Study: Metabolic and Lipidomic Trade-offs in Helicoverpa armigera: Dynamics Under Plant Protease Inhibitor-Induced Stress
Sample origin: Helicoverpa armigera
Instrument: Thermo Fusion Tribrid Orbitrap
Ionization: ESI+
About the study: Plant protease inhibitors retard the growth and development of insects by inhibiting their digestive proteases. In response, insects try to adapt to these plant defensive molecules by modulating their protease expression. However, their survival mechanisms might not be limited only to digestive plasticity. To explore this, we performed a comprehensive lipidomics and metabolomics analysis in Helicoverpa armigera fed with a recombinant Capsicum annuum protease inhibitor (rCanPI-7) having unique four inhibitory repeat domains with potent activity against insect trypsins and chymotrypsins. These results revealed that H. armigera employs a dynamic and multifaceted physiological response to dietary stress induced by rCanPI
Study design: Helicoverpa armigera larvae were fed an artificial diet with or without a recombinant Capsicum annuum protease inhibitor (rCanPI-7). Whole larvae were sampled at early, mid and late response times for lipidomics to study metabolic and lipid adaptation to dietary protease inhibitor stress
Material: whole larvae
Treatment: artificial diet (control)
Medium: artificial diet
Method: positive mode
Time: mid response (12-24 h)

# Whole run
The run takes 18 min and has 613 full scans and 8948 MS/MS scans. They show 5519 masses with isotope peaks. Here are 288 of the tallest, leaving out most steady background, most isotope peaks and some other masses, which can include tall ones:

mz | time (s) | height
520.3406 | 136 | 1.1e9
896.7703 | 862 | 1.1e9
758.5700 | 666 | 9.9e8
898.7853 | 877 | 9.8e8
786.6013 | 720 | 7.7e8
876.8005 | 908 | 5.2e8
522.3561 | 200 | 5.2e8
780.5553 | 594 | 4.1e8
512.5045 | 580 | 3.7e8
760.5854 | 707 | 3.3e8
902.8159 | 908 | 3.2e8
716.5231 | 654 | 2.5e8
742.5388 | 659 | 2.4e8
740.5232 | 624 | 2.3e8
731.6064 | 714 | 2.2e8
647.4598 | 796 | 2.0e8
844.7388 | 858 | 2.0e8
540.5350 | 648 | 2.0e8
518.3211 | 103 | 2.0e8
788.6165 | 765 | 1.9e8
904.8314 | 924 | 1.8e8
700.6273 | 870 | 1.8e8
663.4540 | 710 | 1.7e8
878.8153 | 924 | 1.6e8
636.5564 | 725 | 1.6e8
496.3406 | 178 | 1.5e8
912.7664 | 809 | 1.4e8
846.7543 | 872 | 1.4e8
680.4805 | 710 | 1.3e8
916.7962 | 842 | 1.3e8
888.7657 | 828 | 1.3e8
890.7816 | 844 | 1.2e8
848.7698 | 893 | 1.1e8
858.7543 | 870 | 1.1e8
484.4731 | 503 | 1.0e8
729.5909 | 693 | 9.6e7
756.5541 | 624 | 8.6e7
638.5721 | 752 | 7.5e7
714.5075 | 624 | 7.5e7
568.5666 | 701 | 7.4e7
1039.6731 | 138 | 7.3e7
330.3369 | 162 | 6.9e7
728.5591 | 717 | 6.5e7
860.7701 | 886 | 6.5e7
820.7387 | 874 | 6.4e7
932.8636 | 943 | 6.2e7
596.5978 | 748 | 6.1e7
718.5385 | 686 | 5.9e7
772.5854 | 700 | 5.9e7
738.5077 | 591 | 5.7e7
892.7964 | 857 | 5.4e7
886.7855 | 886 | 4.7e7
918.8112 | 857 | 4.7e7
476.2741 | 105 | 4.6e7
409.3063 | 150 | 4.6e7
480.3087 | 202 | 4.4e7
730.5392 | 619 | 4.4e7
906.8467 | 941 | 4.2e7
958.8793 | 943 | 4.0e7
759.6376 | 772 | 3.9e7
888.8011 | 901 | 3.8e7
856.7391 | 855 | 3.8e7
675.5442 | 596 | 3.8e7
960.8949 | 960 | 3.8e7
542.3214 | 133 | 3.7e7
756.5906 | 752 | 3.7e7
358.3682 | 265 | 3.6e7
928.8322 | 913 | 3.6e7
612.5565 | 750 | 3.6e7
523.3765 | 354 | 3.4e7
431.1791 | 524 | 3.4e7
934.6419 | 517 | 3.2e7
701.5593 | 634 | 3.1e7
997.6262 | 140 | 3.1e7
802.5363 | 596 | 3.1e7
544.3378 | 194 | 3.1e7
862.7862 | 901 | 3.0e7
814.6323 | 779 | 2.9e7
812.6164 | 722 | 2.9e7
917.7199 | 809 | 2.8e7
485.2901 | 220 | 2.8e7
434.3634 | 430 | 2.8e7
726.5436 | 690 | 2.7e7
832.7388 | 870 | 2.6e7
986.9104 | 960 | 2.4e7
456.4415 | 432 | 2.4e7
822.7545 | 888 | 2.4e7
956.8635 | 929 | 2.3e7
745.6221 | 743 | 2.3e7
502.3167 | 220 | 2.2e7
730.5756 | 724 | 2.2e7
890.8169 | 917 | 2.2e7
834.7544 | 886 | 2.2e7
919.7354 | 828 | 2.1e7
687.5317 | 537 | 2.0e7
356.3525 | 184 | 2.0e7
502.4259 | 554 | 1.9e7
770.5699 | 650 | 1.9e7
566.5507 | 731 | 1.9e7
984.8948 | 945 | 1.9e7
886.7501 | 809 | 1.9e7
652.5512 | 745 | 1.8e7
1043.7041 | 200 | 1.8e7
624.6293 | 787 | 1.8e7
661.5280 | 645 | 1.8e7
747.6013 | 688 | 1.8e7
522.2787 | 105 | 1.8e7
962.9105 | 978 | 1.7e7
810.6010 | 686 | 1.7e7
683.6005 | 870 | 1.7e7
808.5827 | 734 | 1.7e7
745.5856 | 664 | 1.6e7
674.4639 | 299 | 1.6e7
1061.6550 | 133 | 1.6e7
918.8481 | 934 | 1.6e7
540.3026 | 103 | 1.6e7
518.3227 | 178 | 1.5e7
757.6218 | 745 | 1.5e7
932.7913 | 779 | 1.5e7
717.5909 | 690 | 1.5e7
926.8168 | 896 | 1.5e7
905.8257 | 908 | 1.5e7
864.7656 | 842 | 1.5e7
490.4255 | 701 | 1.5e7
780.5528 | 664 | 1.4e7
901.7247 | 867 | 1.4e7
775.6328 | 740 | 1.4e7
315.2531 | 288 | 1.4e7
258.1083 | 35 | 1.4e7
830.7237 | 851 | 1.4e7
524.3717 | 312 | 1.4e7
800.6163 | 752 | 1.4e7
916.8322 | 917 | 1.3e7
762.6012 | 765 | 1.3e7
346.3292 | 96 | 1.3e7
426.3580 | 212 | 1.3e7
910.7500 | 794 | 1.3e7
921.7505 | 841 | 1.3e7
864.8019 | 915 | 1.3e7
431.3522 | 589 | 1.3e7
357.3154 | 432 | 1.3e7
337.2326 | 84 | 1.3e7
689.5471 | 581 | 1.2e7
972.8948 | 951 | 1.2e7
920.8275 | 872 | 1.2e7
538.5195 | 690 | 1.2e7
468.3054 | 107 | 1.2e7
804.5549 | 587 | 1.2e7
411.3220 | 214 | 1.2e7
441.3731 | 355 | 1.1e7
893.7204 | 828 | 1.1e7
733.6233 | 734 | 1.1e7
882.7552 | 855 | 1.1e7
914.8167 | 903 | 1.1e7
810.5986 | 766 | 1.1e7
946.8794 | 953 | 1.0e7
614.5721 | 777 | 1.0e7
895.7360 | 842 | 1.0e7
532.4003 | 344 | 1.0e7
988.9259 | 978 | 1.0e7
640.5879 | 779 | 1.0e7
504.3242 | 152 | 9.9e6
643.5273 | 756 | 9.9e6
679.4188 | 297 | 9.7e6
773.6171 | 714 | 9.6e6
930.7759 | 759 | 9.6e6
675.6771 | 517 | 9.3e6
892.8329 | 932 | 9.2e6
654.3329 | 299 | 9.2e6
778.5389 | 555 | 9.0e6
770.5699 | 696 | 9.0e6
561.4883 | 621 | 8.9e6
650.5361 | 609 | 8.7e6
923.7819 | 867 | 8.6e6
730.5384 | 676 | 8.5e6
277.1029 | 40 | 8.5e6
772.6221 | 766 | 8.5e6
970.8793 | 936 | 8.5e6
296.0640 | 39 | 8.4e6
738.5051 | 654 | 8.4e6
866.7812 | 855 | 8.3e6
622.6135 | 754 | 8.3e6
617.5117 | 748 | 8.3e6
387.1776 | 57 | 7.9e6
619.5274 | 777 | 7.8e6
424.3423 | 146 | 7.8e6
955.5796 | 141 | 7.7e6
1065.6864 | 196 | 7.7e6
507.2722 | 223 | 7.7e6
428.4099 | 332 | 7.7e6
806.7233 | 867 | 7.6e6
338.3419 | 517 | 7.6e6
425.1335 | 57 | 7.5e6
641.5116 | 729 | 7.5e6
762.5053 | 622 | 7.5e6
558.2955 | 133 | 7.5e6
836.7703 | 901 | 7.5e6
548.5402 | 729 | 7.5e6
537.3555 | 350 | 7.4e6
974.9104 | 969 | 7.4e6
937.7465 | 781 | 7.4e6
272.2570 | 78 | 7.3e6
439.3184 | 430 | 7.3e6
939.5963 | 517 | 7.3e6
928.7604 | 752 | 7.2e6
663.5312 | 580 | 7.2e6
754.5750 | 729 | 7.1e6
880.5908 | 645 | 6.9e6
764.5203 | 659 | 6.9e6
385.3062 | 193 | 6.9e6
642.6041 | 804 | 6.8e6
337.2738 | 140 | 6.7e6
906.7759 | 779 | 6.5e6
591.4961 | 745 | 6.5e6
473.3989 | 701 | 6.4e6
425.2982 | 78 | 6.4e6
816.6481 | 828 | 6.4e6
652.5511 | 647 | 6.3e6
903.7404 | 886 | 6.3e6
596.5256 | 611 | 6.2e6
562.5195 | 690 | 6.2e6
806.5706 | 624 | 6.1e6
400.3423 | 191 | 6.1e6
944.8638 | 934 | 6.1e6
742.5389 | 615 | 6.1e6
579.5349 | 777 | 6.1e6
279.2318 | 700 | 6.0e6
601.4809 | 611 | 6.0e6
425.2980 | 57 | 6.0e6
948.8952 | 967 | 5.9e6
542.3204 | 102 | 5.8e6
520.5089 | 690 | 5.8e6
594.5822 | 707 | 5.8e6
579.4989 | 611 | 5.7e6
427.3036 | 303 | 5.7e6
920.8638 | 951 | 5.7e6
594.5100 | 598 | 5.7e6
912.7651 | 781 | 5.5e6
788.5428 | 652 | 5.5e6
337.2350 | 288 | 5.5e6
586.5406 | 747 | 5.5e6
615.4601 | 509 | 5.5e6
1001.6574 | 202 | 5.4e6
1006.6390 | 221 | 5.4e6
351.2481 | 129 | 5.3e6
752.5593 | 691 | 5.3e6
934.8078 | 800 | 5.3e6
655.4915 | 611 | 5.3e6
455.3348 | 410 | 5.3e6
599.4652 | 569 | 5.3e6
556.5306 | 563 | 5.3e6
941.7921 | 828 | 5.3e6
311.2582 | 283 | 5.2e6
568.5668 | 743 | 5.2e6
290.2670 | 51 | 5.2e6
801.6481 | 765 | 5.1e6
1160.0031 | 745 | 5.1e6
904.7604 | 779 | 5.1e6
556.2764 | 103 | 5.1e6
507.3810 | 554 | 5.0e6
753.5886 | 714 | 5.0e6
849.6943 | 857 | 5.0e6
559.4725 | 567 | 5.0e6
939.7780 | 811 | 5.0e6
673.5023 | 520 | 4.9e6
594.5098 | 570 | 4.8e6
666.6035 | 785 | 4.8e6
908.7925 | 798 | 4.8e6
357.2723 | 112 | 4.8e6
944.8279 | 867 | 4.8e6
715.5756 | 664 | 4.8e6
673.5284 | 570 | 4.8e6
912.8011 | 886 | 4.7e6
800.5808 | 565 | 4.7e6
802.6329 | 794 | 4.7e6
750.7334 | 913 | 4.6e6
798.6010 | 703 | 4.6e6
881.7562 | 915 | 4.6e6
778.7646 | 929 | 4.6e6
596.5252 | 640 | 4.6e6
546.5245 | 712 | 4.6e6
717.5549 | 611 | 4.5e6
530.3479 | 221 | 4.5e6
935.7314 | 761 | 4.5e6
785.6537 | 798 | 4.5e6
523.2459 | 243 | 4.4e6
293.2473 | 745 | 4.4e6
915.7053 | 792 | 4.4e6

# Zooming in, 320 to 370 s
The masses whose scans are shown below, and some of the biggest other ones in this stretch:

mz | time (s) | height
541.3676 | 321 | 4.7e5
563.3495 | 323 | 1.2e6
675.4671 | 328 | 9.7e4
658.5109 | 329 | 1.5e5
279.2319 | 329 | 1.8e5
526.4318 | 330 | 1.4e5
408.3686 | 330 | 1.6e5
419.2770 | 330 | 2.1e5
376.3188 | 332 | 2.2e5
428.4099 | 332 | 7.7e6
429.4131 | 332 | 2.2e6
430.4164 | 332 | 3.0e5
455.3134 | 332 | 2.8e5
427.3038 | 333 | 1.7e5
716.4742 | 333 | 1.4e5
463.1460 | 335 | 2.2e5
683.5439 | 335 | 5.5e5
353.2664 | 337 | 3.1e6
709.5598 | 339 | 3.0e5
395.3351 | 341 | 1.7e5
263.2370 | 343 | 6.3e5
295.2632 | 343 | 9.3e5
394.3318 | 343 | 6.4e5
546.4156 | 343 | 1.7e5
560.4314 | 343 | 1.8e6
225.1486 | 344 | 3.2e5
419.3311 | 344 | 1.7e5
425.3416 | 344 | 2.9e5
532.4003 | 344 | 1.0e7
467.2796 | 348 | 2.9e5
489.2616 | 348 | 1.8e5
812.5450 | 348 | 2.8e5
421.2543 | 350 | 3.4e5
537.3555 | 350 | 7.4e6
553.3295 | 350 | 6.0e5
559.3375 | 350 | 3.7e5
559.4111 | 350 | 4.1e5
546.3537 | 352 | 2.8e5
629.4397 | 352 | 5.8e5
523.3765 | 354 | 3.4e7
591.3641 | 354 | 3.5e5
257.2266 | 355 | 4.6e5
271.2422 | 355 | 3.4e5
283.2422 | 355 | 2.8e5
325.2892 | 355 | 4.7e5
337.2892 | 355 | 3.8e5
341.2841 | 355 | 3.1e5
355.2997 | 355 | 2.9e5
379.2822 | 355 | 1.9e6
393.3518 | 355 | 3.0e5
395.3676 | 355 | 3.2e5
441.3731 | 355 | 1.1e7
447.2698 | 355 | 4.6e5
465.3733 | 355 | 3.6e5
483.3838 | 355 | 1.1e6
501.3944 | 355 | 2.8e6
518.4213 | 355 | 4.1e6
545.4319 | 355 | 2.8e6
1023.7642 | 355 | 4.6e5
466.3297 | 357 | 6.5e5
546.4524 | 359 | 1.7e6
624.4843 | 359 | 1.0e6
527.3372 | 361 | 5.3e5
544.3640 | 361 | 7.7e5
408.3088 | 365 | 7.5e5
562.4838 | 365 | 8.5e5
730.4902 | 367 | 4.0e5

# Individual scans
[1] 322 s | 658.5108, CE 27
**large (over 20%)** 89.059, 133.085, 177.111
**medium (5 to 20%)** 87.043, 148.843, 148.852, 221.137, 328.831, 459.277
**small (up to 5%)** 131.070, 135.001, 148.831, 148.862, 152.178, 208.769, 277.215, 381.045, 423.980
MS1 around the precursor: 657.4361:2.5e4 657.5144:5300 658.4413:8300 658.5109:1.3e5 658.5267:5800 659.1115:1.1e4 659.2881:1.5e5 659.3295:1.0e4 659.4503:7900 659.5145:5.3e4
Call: C33H72NO11+; most likely C33H68O11 as [M+NH4]+. No structure assigned. (p = 0.77).
Ranked candidates for C33H68O11 [M+NH4]+:
- C13-Alcohol-10-ethoxylate, CCCCCCCCCCCCCOCCOCCOCCOCCOCCOCCOCCOCCOCCOCCO, p=23%
- CCCCCCCCCCCC(C)OCCOCCOCCOCCOCCOCCOCCOCCOCCOCCO, p=20%
- CC(C)CCCCCCCCCCOCCOCCOCCOCCOCCOCCOCCOCCOCCOCCO, p=5%
- other, p=52%
Peak formulas, by exact mass:
- 459.277: C20H43O11+
- 221.137: C10H21O5+
- 177.111: C8H17O4+
- 133.085: C6H13O3+
- 89.059: C4H9O2+
- 87.043: C4H7O2+

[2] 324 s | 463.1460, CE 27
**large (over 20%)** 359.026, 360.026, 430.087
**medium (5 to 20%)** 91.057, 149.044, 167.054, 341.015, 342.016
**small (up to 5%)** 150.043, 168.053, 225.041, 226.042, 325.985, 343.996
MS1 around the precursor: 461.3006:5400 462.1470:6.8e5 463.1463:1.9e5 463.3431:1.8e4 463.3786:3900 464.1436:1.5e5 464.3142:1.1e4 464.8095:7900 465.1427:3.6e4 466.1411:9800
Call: Likely siloxane background ion. A better scan would help confirm this. (p = 0.93)

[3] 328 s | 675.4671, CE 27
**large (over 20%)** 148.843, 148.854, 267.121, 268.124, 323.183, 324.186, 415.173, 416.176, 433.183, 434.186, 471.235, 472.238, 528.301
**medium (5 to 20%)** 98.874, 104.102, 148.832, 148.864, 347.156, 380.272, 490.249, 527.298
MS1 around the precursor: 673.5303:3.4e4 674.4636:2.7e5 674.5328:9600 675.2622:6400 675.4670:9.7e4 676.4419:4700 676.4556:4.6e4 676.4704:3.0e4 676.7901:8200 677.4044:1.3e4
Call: Composition C39H64NO8+; not identified further. What was isolated is the M+1 isotope of that ion.

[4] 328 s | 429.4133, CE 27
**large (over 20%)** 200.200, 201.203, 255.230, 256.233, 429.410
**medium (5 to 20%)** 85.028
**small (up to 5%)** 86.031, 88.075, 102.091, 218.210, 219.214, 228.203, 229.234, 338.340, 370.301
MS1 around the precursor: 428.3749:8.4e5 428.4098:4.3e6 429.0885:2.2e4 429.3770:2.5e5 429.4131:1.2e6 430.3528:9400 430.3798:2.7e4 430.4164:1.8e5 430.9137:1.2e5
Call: Ion formula probably C26H54NO3+. What was isolated is the M+1 isotope of that ion. (p = 0.76)

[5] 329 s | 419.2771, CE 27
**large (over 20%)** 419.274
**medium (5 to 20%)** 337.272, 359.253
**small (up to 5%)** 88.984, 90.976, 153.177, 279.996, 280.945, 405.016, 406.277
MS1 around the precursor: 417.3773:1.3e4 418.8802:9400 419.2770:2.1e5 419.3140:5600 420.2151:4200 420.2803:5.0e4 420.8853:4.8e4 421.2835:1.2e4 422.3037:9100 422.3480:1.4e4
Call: Ion formula probably C23H40NaO5+. A better scan would help confirm this. (p = 0.69).
Peak formulas, by exact mass:
- 419.274: C23H40NaO5+ (precursor)
- 359.253: C21H36NaO3+
- 337.272: C21H37O3+

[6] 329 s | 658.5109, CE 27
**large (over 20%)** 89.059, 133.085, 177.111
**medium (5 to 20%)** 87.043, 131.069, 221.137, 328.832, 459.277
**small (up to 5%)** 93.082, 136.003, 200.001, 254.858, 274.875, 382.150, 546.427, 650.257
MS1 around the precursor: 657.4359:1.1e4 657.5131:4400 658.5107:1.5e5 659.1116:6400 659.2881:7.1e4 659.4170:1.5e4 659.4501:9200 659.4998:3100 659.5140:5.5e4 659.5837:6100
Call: C33H72NO11+; most likely C33H68O11 as [M+NH4]+. No structure assigned. (p = 0.77).
Ranked candidates for C33H68O11 [M+NH4]+:
- C13-Alcohol-10-ethoxylate, CCCCCCCCCCCCCOCCOCCOCCOCCOCCOCCOCCOCCOCCOCCO, p=23%
- CCCCCCCCCCCC(C)OCCOCCOCCOCCOCCOCCOCCOCCOCCOCCO, p=20%
- CC(C)CCCCCCCCCCOCCOCCOCCOCCOCCOCCOCCOCCOCCOCCO, p=5%
- other, p=52%
Peak formulas, by exact mass:
- 459.277: C20H43O11+
- 221.137: C10H21O5+
- 177.111: C8H17O4+
- 133.085: C6H13O3+
- 131.069: C6H11O3+
- 89.059: C4H9O2+
- 87.043: C4H7O2+

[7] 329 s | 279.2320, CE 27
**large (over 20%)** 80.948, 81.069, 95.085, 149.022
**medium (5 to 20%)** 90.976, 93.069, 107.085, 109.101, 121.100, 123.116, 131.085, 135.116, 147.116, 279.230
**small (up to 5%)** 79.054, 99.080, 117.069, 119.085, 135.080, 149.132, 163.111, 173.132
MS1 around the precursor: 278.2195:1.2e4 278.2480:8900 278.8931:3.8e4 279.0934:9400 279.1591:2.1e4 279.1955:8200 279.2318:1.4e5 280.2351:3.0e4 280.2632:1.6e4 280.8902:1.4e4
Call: Composition C18H31O2+; not identified further. Some main peaks are unassigned, so the spectrum may be mixed.

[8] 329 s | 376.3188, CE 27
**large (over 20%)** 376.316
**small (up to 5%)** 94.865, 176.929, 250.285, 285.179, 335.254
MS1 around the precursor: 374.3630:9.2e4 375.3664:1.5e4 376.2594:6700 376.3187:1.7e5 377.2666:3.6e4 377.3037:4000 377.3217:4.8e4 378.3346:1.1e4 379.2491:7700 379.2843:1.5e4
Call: Composition C22H43NNaO2+; not identified further. This ion alone may not settle the call.

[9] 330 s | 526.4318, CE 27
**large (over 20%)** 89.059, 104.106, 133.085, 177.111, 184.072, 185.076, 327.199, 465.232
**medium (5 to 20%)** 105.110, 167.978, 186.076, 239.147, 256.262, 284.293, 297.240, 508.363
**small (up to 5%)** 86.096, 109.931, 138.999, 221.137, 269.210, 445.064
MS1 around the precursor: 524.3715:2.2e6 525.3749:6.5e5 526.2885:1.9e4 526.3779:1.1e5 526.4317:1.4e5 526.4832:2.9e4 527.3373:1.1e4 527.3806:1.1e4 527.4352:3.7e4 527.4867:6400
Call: Fragments with one fitting formula: 133.085 C6H13O3+, 104.106 C5H14NO+, 89.059 C4H9O2+. Commonly read as 133.085 (polyethylene glycol unit), 104.106 (choline), 89.059 (polyethylene glycol unit), though other structures fit. The spectrum may be mixed.

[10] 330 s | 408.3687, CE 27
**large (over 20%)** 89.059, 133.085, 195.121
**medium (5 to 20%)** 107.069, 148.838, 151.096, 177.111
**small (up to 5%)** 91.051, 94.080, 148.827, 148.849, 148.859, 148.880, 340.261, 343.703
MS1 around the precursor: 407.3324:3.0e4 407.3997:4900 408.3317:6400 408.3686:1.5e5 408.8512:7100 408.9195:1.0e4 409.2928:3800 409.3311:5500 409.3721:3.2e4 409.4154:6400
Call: Tentatively 2-[2-[2-(2-tetradecoxyethoxy)ethoxy]ethoxy]ethanol, CCCCCCCCCCCCCCOCCOCCOCCOCCO or a related isomer (C22H46O5, [M+NH4]+). (p = 0.63).
Peak formulas, by exact mass:
- 195.121: C8H19O5+
- 151.096: C6H15O4+
- 107.069: C4H11O3+

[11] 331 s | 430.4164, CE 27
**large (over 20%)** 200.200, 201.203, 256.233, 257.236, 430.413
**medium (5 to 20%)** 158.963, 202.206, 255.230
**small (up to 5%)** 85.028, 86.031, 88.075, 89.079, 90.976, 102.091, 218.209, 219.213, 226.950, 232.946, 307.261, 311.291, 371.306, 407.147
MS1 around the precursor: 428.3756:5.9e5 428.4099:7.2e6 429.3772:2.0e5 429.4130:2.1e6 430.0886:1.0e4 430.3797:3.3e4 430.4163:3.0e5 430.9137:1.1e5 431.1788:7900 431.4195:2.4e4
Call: Ion formula probably C26H54NO3+. What was isolated is the M+2 isotope of that ion.

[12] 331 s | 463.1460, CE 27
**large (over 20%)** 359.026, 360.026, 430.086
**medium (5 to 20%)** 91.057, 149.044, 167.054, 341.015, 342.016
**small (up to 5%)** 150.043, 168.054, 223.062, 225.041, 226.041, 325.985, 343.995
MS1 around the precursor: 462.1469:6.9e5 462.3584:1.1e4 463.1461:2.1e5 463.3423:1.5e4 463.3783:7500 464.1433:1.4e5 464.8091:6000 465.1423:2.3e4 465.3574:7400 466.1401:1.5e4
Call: Likely siloxane background ion. A better scan would help confirm this. (p = 0.93)

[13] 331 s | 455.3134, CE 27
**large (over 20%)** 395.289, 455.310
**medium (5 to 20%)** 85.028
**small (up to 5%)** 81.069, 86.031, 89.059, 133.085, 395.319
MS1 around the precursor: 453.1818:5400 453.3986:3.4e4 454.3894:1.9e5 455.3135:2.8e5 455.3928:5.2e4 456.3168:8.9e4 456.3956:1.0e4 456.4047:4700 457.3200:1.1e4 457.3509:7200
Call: C27H44NaO4+; most likely C27H44O4 as [M+Na]+. No structure assigned. (p = 0.86).
Ranked candidates for C27H44O4 [M+Na]+:
- Isolithocholic acid, acetate-methyl ester, COC(=O)CCC(C)C1CCC2C3CCC4CC(OC(C)=O)CCC4(C)C3CCC12C, p=21%
- CCC1CC2C3CCC(C(C)CC(=O)O)C3(C)CCC2C2(C)CCC(OC(C)=O)CC12, p=6%
- CCCC1(OC(C)=O)CCC2C3CCC4CC(OC(C)=O)CC(C)C4(C)C3CCC21C, p=3%
- other, p=70%
Peak formulas, by exact mass:
- 455.310: C27H44NaO4+ (precursor)
- 395.289: C25H40NaO2+
- 85.028: C4H5O2+

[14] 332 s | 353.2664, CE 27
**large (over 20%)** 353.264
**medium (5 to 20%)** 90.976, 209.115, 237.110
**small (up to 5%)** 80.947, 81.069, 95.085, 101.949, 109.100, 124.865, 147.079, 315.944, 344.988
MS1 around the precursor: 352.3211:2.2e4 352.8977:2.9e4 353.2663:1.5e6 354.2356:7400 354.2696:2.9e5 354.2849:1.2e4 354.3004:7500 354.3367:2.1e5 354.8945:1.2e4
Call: Ion formula probably C19H38NaO4+. A better scan would help confirm this.

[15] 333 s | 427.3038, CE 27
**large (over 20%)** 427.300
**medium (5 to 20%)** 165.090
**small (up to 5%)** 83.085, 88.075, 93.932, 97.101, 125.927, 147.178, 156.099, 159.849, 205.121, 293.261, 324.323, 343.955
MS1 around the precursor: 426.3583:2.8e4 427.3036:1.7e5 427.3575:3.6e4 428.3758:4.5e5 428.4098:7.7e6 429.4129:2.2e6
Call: Fragments with one fitting formula: 97.101 C7H13+, 88.075 C4H10NO+, 83.085 C6H11+.

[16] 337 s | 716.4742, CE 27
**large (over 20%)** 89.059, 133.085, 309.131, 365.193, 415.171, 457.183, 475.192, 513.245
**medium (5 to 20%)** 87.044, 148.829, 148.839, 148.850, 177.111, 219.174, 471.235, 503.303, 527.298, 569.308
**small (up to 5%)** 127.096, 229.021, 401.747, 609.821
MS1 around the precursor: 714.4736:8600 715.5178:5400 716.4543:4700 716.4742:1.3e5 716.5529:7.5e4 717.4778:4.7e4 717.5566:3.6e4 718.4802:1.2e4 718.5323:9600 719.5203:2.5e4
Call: Fragments with one fitting formula: 133.085 C6H13O3+, 89.059 C4H9O2+, 87.044 C4H7O2+. Commonly read as 133.085 (polyethylene glycol unit), 89.059 (polyethylene glycol unit), though other structures fit.

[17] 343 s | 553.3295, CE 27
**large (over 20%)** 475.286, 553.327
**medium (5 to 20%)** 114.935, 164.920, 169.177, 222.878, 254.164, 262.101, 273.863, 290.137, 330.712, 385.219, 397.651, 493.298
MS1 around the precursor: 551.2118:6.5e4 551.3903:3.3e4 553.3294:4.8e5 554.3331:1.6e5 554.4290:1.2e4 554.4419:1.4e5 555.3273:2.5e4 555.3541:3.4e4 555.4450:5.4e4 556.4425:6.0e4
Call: Composition C32H50KO5+; not identified further. This ion alone may not settle the call. Some main peaks are unassigned, so the spectrum may be mixed.

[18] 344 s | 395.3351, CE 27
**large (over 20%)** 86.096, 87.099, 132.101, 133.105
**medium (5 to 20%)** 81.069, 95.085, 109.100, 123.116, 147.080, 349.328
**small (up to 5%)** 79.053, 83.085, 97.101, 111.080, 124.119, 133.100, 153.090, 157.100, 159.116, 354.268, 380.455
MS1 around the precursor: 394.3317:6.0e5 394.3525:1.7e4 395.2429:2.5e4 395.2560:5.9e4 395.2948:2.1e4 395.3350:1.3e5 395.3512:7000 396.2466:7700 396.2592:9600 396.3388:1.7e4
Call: Tentatively the lipid FA 18:2 amide of leucine (C24H43NO3, [M+H]+). What was isolated is the M+1 isotope of that ion. (p = 0.61)

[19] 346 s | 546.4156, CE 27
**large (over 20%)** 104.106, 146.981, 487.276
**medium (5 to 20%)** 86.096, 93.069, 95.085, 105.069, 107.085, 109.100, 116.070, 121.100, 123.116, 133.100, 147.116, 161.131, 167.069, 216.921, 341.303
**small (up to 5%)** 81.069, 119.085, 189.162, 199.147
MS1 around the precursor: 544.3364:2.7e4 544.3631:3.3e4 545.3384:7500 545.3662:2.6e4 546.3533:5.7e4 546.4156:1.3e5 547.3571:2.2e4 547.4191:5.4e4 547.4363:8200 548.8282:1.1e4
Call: Fragments with one fitting formula: 161.131 C12H17+, 147.116 C11H15+, 133.100 C10H13+, 123.116 C9H15+, 121.100 C9H13+, 116.070 C5H10NO2+, 109.100 C8H13+, 107.085 C8H11+, 105.069 C8H9+, 104.106 C5H14NO+, 95.085 C7H11+, 93.069 C7H9+, 86.096 C5H12N+. Commonly read as 104.106 (choline), though other structures fit.

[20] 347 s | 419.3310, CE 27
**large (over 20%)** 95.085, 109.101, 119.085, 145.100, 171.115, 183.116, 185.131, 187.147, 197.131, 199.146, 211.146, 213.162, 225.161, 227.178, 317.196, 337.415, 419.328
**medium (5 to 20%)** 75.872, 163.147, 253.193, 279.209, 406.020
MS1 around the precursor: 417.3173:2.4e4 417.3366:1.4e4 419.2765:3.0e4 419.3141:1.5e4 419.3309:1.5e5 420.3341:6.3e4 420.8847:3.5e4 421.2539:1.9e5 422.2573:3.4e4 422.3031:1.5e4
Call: Ion formula probably C30H43O+. (p = 0.56).
Peak formulas, by exact mass:
- 419.328: C30H43O+ (precursor)
- 279.209: C21H27+
- 227.178: C17H23+
- 213.162: C16H21+
- 211.146: C16H19+
- 199.146: C15H19+
- 197.131: C15H17+
- 187.147: C14H19+
- 185.131: C14H17+
- 183.116: C14H15+
- 171.115: C13H15+
- 163.147: C12H19+
- 145.100: C11H13+
- 119.085: C9H11+
- 109.101: C8H13+
- 95.085: C7H11+

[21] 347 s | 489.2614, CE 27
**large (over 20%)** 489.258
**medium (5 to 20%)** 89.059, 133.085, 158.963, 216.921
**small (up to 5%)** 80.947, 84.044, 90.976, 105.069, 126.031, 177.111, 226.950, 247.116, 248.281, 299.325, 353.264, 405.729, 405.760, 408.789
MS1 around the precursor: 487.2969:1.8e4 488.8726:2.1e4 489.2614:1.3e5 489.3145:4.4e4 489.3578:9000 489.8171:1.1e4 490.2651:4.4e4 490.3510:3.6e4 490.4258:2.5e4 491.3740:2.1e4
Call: Fragments with one fitting formula: 133.085 C6H13O3+, 105.069 C8H9+, 89.059 C4H9O2+, 84.044 C4H6NO+. Commonly read as 133.085 (polyethylene glycol unit), 89.059 (polyethylene glycol unit), 84.044 (glutamate or glutamine fragment), though other structures fit.

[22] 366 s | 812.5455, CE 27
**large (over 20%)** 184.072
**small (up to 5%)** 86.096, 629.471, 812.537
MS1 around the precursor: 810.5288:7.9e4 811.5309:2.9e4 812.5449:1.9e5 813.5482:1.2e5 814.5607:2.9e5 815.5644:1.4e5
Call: Likely the lipid PC 36:5;O2 (C44H78NO10P, [M+H]+). (p = 0.72).
Peak formulas, by exact mass:
- 812.537: C44H79NO10P+ (precursor)
- 184.072: C5H15NO4P+

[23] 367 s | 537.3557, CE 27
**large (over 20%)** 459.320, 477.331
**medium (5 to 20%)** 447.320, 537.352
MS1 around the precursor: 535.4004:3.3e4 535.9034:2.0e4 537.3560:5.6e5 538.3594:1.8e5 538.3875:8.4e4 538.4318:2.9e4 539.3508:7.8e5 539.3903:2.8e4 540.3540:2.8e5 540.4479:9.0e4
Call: This mass peaks at the same time as that of scan 17, and together they fit one molecule, C32H50O5, as [M+K]+ there and [M+Na]+ here. The ion is then C32H50NaO5+.
Ranked candidates for C32H50O5 [M+Na]+:
- Alisol B 23-acetate, CC(=O)OC(CC(C)C1=C2CC(O)C3C4(C)CCC(=O)C(C)(C)C4CCC3(C)C2(C)CC1)C1OC1(C)C, p=37%
- Integracide B, C=C(CCC(C)C1CC=C2C3=C(C(O)C(OC(C)=O)C21C)C1(C)CC(O)C(O)C(C)(C)C1CC3)C(C)C, p=9%
- other, p=54%
Peak formulas, by exact mass:
- 537.352: C32H50NaO5+ (precursor)
- 477.331: C30H46NaO3+
- 459.320: C30H44NaO2+
- 447.320: C29H44NaO2+

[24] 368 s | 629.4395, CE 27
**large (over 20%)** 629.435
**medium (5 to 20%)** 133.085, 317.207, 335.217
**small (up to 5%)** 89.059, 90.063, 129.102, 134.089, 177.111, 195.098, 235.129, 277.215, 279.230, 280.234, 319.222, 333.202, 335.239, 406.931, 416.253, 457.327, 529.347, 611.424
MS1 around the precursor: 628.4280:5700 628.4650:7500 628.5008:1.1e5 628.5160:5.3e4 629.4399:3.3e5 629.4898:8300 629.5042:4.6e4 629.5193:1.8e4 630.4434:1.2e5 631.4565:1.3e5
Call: Losses from the precursor: H2O to 611.424. Fragments with one fitting formula: 133.085 C6H13O3+, 129.102 C6H13N2O+, 89.059 C4H9O2+. Commonly read as 133.085 (polyethylene glycol unit), 89.059 (polyethylene glycol unit), though other structures fit.

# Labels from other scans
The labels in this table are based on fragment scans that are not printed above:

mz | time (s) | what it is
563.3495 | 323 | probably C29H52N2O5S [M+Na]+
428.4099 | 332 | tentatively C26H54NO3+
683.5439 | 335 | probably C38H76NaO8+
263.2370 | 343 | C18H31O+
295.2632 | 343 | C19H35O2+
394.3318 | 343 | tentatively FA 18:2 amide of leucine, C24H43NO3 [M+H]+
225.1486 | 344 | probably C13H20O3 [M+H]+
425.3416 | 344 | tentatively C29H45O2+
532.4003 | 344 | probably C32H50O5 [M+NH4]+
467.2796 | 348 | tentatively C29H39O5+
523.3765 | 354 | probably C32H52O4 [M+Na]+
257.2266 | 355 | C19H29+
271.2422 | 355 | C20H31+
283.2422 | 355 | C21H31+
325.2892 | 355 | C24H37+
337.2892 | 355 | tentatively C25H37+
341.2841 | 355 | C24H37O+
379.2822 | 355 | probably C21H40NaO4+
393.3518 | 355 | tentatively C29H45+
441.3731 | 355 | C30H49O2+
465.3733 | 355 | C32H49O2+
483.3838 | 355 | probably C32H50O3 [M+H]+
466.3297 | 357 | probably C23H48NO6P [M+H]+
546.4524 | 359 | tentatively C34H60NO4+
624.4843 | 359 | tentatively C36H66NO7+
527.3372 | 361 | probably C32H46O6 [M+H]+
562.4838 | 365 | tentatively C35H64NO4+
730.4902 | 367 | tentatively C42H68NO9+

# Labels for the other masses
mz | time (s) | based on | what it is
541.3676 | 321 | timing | probably [M+H]+ of the molecule that gives 563.3495 (C29H52N2O5S)
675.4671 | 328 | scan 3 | perhaps an isotope peak of C39H64NO8+
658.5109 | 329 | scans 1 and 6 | probably C33H68O11 [M+NH4]+
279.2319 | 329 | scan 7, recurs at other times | probably C18H31O2+ (the spectrum may be mixed) (perhaps background, or a peak's tail)
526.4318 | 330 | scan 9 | unknown
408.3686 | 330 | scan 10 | tentatively 2-[2-[2-(2-tetradecoxyethoxy)ethoxy]ethoxy]ethanol or an isomer, C22H46O5 [M+NH4]+, usually a lab contaminant
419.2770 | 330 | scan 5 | tentatively C23H40NaO5+
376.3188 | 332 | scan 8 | probably C22H43NNaO2+
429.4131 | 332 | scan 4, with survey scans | probably an isotope peak of 428.4099
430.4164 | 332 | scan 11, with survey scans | probably an isotope peak of 428.4099
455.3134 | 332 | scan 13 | probably C27H44O4 [M+Na]+
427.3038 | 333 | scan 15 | unknown
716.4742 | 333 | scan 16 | unknown
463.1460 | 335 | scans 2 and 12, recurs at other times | probably a siloxane background ion (perhaps background, or a peak's tail)
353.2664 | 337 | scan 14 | tentatively C19H38NaO4+
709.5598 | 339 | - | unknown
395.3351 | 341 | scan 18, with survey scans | probably an isotope peak of 394.3318
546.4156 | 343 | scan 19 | unknown
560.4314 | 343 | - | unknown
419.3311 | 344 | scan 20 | tentatively C30H43O+
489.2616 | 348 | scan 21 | unknown
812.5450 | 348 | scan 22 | likely PC 36:5;O2, C44H78NO10P [M+H]+
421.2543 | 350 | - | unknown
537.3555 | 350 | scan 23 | tentatively C32H50NaO5+, which with 553.3295 and 559.3375 fits [M+Na]+ of C32H50O5
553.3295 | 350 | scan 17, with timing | probably [M+K]+ of the molecule that gives 537.3555 (tentatively C32H50O5)
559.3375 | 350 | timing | probably [M+2Na-H]+ of the molecule that gives 537.3555 (tentatively C32H50O5)
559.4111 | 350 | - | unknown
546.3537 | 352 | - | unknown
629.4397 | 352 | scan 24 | unknown
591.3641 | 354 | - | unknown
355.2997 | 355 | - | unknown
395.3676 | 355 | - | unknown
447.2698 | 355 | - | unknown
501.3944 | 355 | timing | probably [M+H]+ of the molecule that gives 523.3765 (C32H52O4)
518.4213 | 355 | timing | probably [M+NH4]+ of the molecule that gives 523.3765 (C32H52O4)
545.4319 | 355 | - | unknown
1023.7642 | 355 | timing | probably [2M+Na]+ of the molecule that gives 523.3765 (C32H52O4)
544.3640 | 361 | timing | probably [M+NH4]+ of the molecule that gives 527.3372 (C32H46O6)
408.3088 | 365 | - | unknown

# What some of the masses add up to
- At 323 s, 2 masses probably come from one molecule, C29H52N2O5S: 563.3495 [M+Na]+ and 541.3676 [M+H]+.
- At 350 s, 3 masses probably come from one molecule, C32H50O5: 537.3555 [M+Na]+, 553.3295 [M+K]+ and 559.3375 [M+2Na-H]+.
- At 354 s, 4 masses probably come from one molecule, C32H52O4: 523.3765 [M+Na]+, 501.3944 [M+H]+, 518.4213 [M+NH4]+ and 1023.7642 [2M+Na]+.
- At 361 s, 2 masses probably come from one molecule, C32H46O6: 527.3372 [M+H]+ and 544.3640 [M+NH4]+.